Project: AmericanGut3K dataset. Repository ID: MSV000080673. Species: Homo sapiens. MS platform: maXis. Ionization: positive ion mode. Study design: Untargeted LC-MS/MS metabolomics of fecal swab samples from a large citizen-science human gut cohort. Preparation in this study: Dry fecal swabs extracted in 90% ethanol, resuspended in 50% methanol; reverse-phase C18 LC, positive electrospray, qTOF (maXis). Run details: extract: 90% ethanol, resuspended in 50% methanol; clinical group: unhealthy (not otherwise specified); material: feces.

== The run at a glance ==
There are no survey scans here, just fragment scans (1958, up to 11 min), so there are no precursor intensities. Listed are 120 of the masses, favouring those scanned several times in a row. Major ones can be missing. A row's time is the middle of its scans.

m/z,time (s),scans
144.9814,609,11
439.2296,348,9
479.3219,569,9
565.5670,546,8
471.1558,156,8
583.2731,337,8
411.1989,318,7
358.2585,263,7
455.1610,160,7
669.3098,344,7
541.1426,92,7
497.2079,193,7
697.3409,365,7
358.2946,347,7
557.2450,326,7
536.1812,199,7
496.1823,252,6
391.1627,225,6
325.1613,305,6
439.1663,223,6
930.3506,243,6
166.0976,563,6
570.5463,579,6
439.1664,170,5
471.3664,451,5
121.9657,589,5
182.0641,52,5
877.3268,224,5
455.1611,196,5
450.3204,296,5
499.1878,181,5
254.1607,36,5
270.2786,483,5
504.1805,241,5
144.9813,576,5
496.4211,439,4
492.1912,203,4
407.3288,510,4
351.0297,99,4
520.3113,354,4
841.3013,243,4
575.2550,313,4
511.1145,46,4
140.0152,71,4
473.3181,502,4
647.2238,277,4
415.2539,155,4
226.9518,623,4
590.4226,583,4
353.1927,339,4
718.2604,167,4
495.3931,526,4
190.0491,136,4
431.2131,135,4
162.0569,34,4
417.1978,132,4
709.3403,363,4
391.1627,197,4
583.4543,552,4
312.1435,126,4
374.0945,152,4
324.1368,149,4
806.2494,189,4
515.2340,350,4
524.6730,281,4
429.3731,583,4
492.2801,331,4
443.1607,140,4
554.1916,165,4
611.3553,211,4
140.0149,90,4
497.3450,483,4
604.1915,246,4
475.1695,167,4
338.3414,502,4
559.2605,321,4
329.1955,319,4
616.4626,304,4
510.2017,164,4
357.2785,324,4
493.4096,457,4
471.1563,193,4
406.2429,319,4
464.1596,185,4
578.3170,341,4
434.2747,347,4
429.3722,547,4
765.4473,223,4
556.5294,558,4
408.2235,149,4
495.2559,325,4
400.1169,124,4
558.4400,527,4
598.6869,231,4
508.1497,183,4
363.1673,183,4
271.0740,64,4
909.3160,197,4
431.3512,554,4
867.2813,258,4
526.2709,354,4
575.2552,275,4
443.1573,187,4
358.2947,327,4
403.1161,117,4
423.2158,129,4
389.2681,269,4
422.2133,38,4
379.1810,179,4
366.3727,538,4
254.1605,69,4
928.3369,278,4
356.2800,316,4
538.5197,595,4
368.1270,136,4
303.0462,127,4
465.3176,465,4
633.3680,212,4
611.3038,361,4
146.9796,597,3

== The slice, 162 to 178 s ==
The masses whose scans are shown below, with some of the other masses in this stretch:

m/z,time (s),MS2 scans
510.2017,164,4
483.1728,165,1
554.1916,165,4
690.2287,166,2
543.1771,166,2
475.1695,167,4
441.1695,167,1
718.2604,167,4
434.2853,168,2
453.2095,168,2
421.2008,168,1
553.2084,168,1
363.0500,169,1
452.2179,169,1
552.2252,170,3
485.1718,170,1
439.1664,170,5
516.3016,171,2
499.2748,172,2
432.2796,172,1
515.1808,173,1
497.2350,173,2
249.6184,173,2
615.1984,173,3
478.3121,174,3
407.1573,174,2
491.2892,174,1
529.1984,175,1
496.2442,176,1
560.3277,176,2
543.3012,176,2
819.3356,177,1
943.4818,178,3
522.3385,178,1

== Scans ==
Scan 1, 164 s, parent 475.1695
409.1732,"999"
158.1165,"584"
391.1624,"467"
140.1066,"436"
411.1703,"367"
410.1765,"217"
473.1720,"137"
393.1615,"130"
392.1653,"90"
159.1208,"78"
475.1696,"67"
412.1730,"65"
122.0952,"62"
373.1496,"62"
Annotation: Tentative formulas, best first: C27H27N2O4S+, score 0.12. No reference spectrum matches.

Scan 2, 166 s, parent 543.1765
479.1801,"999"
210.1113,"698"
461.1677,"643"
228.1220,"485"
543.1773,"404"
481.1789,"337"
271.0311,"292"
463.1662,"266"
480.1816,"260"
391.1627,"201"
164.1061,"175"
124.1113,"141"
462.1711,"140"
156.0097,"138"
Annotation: Small ions: 124.1113 C8H14N+. No formula scored well. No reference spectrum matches.

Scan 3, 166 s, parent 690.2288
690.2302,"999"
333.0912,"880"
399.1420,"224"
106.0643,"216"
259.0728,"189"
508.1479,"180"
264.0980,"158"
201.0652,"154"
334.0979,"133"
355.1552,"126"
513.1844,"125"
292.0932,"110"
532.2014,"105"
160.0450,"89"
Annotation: Small ions: 106.0643 C7H8N+. Tentative formulas, best first: C35H36N3O12+, score 0.18. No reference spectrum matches.

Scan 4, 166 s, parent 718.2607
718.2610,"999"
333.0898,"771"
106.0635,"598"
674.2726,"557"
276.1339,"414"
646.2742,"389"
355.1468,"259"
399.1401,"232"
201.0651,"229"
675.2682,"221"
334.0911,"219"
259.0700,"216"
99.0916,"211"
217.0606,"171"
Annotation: Precursor loses CO2 to 674.2726. Small ions: 99.0916 C5H11N2+. No formula scored well. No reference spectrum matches.

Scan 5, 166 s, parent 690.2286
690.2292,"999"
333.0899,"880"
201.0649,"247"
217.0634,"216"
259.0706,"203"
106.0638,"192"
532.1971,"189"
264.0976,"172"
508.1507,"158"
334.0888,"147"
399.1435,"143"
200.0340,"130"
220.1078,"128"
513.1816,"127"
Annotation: C33H33FN7O9+ fits the precursor's mass; [M+H]+ of C33H32FN7O9. Structure not assigned.
Annotated peaks:
- m/z 201.0649 C11H9N2O2+
- m/z 690.2292 C33H33FN7O9+ (precursor)

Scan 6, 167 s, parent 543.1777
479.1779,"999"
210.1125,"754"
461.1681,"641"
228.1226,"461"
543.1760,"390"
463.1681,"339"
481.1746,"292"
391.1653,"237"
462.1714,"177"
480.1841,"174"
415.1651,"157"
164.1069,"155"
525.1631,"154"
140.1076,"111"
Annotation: Small ions: 140.1076 C8H14NO+. No formula scored well. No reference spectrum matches.

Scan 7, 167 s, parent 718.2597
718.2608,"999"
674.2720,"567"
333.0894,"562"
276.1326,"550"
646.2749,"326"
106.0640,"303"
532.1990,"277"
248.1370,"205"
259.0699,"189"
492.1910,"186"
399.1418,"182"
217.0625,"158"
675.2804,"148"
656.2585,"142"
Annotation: Precursor loses CO2 to 674.2720. Tentative formulas, best first: C37H40N3O12+, score 0.25. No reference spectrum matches.

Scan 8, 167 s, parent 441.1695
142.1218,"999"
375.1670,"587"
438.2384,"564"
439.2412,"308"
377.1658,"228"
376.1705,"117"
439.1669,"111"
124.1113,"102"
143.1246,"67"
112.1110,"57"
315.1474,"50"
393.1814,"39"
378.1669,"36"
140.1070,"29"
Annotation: Small ions: 124.1113 C8H14N+, 112.1110 C7H14N+. No formula scored well. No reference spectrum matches.

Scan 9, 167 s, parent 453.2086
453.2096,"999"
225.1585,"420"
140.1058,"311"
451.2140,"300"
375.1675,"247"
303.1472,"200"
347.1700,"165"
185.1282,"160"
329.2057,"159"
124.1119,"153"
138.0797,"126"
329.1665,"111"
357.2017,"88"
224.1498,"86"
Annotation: Ion formula probably C24H31F2O6+. A better scan would help confirm this. Much of the strong signal is not assigned to this ion.

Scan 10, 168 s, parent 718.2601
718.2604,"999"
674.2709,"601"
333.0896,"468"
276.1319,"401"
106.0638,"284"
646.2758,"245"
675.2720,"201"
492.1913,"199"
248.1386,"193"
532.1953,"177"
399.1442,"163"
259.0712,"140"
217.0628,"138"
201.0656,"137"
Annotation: Precursor loses CO2 to 674.2709. No formula scored well. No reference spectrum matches.

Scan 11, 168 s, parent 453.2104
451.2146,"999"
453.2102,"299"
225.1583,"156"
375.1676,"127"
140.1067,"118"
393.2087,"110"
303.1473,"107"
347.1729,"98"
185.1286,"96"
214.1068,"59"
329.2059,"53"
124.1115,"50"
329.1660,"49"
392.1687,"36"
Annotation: Ion formula probably C24H31F2O6+. A better scan would help confirm this. Much of the strong signal is not assigned to this ion.

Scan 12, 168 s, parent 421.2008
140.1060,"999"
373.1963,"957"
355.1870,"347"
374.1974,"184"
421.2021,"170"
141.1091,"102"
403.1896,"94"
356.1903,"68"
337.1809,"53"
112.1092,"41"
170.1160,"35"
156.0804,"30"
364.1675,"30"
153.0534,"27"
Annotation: C18H33N2O7S+; most likely C18H32N2O7S as [M+H]+. No structure assigned. Confidence 0.89.
Structure candidates for C18H32N2O7S [M+H]+, most likely first:
- CSC1OC(C(NC(=O)C2CC(CC(C)=O)CN2C)C(C)O)C(O)C(O)C1O (in silico), p=9%
- CCC1OC12CC(C(=O)NC(C(C)O)C1OC(SC)C(O)C(O)C1O)N(C)C2 (in silico), p=3%
- something else, p=88%
Annotated peaks:
- m/z 140.1060 C8H14NO+
- m/z 373.1963 C17H29N2O7+ loss of CH4S
- m/z 403.1896 C18H31N2O6S+ loss of H2O
- m/z 421.2021 C18H33N2O7S+ (precursor)

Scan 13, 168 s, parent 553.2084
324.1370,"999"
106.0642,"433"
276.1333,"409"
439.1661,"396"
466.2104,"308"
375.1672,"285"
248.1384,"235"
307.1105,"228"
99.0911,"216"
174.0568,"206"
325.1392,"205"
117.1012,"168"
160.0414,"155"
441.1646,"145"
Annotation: Small ions: 117.1012 C5H13N2O+, 106.0642 C7H8N+, 99.0911 C5H11N2+. No formula scored well. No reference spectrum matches.

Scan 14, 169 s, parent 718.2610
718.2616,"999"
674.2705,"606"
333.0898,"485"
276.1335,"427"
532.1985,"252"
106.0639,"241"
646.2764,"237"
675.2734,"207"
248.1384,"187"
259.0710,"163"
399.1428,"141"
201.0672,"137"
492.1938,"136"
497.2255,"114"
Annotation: Precursor loses CO2 to 674.2705. No formula scored well. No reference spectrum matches.

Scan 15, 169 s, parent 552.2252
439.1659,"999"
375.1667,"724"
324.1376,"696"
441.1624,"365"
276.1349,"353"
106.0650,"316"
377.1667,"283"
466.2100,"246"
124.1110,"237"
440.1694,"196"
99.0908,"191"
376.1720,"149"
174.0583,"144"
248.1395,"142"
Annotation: Small ions: 124.1110 C8H14N+, 106.0650 C7H8N+, 99.0908 C5H11N2+. No formula scored well. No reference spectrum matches.

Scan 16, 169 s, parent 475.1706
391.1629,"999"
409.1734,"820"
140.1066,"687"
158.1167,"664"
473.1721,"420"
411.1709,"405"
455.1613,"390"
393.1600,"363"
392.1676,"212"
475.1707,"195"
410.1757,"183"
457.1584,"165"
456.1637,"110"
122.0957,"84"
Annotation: Precursor loses H2O to 457.1584. Small ions: 122.0957 C8H12N+. No formula scored well. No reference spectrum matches.

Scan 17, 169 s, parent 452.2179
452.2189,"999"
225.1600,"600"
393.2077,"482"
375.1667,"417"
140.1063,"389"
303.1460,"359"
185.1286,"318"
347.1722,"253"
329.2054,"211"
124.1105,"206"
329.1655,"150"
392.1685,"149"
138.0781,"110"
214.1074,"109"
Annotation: No formula scored well. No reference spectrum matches.

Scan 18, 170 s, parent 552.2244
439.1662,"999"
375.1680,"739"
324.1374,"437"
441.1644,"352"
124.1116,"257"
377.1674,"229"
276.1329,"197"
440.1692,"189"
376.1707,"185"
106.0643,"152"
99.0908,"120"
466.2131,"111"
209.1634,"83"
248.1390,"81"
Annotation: Small ions: 124.1116 C8H14N+, 106.0643 C7H8N+, 99.0908 C5H11N2+. No formula scored well. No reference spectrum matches.

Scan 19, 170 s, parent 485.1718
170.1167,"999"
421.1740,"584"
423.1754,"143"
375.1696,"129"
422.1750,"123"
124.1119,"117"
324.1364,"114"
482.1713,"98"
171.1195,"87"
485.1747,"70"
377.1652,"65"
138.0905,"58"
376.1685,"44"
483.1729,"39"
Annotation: Ion formula probably C19H34ClN2O8S+. Confidence 0.67. Likely class: Carboxylic acids and derivatives.
Structure candidates for C19H33ClN2O8S [M+H]+, most likely first:
- CCCC1CC(C(=O)NC(C(C)Cl)C2OC(S(C)=O)C(O)C(O)C2O)N(CC(=O)O)C1 (in silico), p=15%
- something else, p=85%
Annotated peaks:
- m/z 124.1119 C8H14N+
- m/z 138.0905 C8H12NO+
- m/z 170.1167 C9H16NO2+
- m/z 324.1364 C17H23ClNO3+
- m/z 376.1685 C18H31ClNO3S+ loss of CH3NO5
- m/z 377.1652 C17H30ClN2O3S+ loss of C2H4O5
- m/z 423.1754 C19H32ClO8+ loss of H2N2S

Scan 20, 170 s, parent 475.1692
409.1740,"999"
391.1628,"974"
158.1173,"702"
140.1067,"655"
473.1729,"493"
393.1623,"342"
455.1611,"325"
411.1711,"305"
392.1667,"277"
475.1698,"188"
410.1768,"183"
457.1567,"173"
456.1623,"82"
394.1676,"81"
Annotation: Precursor loses H2O to 457.1567, HF to 455.1611. No formula scored well. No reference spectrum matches.

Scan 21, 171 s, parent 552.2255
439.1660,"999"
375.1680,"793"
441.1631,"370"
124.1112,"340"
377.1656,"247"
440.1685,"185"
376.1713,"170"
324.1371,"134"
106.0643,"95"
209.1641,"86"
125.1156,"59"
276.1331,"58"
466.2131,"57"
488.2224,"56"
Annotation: Small ions: 124.1112 C8H14N+, 106.0643 C7H8N+. No formula scored well. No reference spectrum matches.

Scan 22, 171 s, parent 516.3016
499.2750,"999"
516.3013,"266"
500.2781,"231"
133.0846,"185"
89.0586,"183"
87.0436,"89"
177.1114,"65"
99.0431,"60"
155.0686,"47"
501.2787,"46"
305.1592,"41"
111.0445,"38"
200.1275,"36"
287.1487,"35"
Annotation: C22H46NO12+; most likely C22H42O12 as [M+NH4]+. No structure assigned. Confidence 0.81.
Structure candidates for C22H42O12 [M+NH4]+, most likely first:
- OCCOCCOCCOCCOC1COC2C(OCCOCCOCCOCCO)COC12, p=46%
- O=C(CCCCC(=O)OCCOCCOCCOCCO)OCCOCCOCCOCCO, p=7%
- something else, p=47%
Annotated peaks:
- m/z 87.0436 C4H7O2+
- m/z 89.0586 C4H9O2+
- m/z 99.0431 C5H7O2+
- m/z 177.1114 C8H17O4+
- m/z 499.2750 C22H43O12+ loss of NH3
- m/z 516.3013 C22H46NO12+ (precursor)

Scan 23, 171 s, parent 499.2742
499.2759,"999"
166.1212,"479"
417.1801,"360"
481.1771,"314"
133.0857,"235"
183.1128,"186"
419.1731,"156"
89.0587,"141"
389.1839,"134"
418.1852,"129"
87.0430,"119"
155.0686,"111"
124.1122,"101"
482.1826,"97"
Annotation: Appears at about the same time as scan 22, and the two masses fit one molecule, C22H42O12, as [M+NH4]+ there and [M+H]+ here. So this ion is probably C22H43O12+.

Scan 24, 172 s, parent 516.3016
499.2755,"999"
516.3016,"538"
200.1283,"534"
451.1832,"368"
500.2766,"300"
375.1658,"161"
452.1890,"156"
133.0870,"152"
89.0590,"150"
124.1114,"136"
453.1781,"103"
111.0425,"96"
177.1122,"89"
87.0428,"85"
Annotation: Ion formula probably C22H46NO12+. A better scan would help confirm this. Confidence 0.81.
Annotated peaks:
- m/z 87.0428 C4H7O2+
- m/z 89.0590 C4H9O2+
- m/z 177.1122 C8H17O4+
- m/z 200.1283 C10H18NO3+
- m/z 499.2755 C22H43O12+ loss of NH3
- m/z 516.3016 C22H46NO12+ (precursor)

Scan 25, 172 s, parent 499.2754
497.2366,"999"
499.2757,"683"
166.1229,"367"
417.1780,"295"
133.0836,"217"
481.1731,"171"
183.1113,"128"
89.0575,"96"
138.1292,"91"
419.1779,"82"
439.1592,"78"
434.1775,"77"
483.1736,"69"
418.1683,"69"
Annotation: Elutes with scan 22, and the two masses fit one molecule, C22H42O12, as [M+NH4]+ there and [M+H]+ here. The ion is then C22H43O12+.

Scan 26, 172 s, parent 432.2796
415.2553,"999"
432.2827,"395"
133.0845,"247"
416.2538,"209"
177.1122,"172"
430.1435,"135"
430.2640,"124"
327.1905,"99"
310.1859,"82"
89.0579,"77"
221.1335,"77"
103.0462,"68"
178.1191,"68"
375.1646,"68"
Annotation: Likely Nonaethylene glycol, OCCOCCOCCOCCOCCOCCOCCOCCOCCO (C18H38O10, [M+NH4]+). Confidence 0.79. Likely class: Organooxygen compounds. A better scan would help confirm this.
Structure candidates for C18H38O10 [M+NH4]+, most likely first:
- Nonaethylene glycol, OCCOCCOCCOCCOCCOCCOCCOCCOCCO, p=79%
- something else, p=21%
Annotated peaks:
- m/z 177.1122 C8H17O4+ from *CCOCCOCCOCCO
- m/z 415.2553 C18H39O10+ loss of NH3
- m/z 432.2827 C18H42NO10+ (precursor)

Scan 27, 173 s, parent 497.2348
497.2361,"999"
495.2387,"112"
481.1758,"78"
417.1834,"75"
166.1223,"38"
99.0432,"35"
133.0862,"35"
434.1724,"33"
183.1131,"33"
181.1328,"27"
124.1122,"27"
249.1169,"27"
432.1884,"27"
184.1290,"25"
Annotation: Small ions: 133.0862 C6H13O3+, 124.1122 C8H14N+. Often a marker: 133.0862 (polyethylene glycol unit); isomers are possible. No formula scored well. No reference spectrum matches.

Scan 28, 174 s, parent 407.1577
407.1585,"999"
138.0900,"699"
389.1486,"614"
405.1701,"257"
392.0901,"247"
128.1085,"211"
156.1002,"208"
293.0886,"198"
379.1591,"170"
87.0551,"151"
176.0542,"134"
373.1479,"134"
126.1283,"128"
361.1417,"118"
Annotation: Small ions: 126.1283 C8H16N+, 87.0551 C3H7N2O+. No formula scored well. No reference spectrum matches.

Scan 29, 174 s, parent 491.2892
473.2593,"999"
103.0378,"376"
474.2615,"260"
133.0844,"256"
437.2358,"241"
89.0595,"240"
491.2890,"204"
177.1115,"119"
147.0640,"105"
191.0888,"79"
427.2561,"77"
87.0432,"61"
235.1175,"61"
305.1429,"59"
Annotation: Ion formula probably C28H44O5P+. This spectrum alone may not be enough to confirm it.

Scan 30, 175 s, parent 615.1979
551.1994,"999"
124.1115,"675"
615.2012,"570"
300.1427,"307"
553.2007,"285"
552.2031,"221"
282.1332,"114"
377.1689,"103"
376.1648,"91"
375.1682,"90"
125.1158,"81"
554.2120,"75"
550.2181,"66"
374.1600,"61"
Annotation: Small ions: 124.1115 C8H14N+. No formula scored well. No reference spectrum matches.

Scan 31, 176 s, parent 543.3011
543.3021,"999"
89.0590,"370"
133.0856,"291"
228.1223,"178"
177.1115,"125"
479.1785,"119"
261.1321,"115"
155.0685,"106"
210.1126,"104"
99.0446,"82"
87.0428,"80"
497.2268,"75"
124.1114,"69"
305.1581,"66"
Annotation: Ion formula probably C24H47O13+. Confidence 0.83.
Structure candidates for C24H46O13 [M+H]+, most likely first:
- CC(=O)OCCOCCOCCOCCOCCOCCOCCOCCOCCOCCOC(C)=O, p=14%
- O=C(O)CCCCC(=O)OCCOCCOCCOCCOCCOCCOCCOCCOCCO, p=7%
- COC(=O)CCOCCOCCOCCOCCOCCOCCOCCOCCOCCOC(C)=O, p=3%
- something else, p=76%
Annotated peaks:
- m/z 89.0590 C4H9O2+
- m/z 99.0446 C5H7O2+
- m/z 133.0856 C6H13O3+
- m/z 177.1115 C8H17O4+
- m/z 261.1321 C12H21O6+
- m/z 305.1581 C14H25O7+
- m/z 543.3021 C24H47O13+ (precursor)

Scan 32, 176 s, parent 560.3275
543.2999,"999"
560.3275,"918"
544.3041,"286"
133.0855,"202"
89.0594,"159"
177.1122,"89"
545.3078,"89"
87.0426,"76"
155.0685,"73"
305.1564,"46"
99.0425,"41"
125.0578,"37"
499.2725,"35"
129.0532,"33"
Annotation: C24H50NO13+; most likely C24H46O13 as [M+NH4]+. No structure assigned. Confidence 0.95.
Annotated peaks:
- m/z 89.0594 C4H9O2+
- m/z 133.0855 C6H13O3+
- m/z 177.1122 C8H17O4+
- m/z 543.2999 C24H47O13+ loss of NH3
- m/z 560.3275 C24H50NO13+ (precursor)

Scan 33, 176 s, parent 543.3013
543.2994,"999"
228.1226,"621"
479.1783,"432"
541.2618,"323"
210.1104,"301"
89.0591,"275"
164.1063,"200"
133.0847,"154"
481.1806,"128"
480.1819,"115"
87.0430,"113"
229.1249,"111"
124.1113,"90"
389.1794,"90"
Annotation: Comes out with scan 32, and together they fit one molecule, C24H46O13, as [M+NH4]+ there and [M+H]+ here. So this ion is probably C24H47O13+.

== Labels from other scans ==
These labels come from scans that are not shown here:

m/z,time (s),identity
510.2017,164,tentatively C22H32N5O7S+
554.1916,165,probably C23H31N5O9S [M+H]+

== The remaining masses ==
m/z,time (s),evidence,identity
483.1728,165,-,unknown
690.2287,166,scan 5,probably C33H32FN7O9 [M+H]+
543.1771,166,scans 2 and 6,unknown
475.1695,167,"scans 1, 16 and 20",unknown
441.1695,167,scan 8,unknown
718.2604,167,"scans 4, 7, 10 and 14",unknown
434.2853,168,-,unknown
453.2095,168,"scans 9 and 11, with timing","tentatively C24H31F2O6+ (the spectrum may be mixed), though it may just be [M+K]+ of the molecule that gives 432.2796 (likely Nonaethylene glycol), usually a lab contaminant"
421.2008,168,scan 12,probably C18H32N2O7S [M+H]+
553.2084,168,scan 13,unknown
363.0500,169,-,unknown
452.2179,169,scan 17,unknown
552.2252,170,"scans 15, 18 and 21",unknown
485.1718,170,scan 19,tentatively C19H34ClN2O8S+
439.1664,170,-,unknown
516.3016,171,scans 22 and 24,"probably C22H42O12 [M+NH4]+, in a PEG-type series, so probably a contaminant"
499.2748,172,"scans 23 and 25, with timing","probably [M+H]+ of the molecule that gives 516.3016 (C22H42O12), in a PEG-type series, so probably a contaminant"
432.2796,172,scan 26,"likely Nonaethylene glycol, C18H38O10 [M+NH4]+, usually a lab contaminant"
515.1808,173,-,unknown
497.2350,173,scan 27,unknown
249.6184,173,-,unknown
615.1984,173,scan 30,unknown
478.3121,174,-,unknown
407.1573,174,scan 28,unknown
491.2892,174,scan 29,tentatively C28H44O5P+
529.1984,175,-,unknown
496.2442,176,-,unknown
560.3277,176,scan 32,"probably C24H46O13 [M+NH4]+, in a PEG-type series, so probably a contaminant"
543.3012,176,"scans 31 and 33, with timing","probably [M+H]+ of the molecule that gives 560.3277 (C24H46O13), in a PEG-type series, so probably a contaminant"
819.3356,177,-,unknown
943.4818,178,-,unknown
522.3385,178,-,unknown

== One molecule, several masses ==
- At 171 s, 2 masses probably come from one molecule, C22H42O12, in a PEG-type series, so probably a contaminant: 516.3016 [M+NH4]+ and 499.2748 [M+H]+.
- At 176 s, 2 masses probably come from one molecule, C24H46O13, in a PEG-type series, so probably a contaminant: 560.3277 [M+NH4]+ and 543.3012 [M+H]+.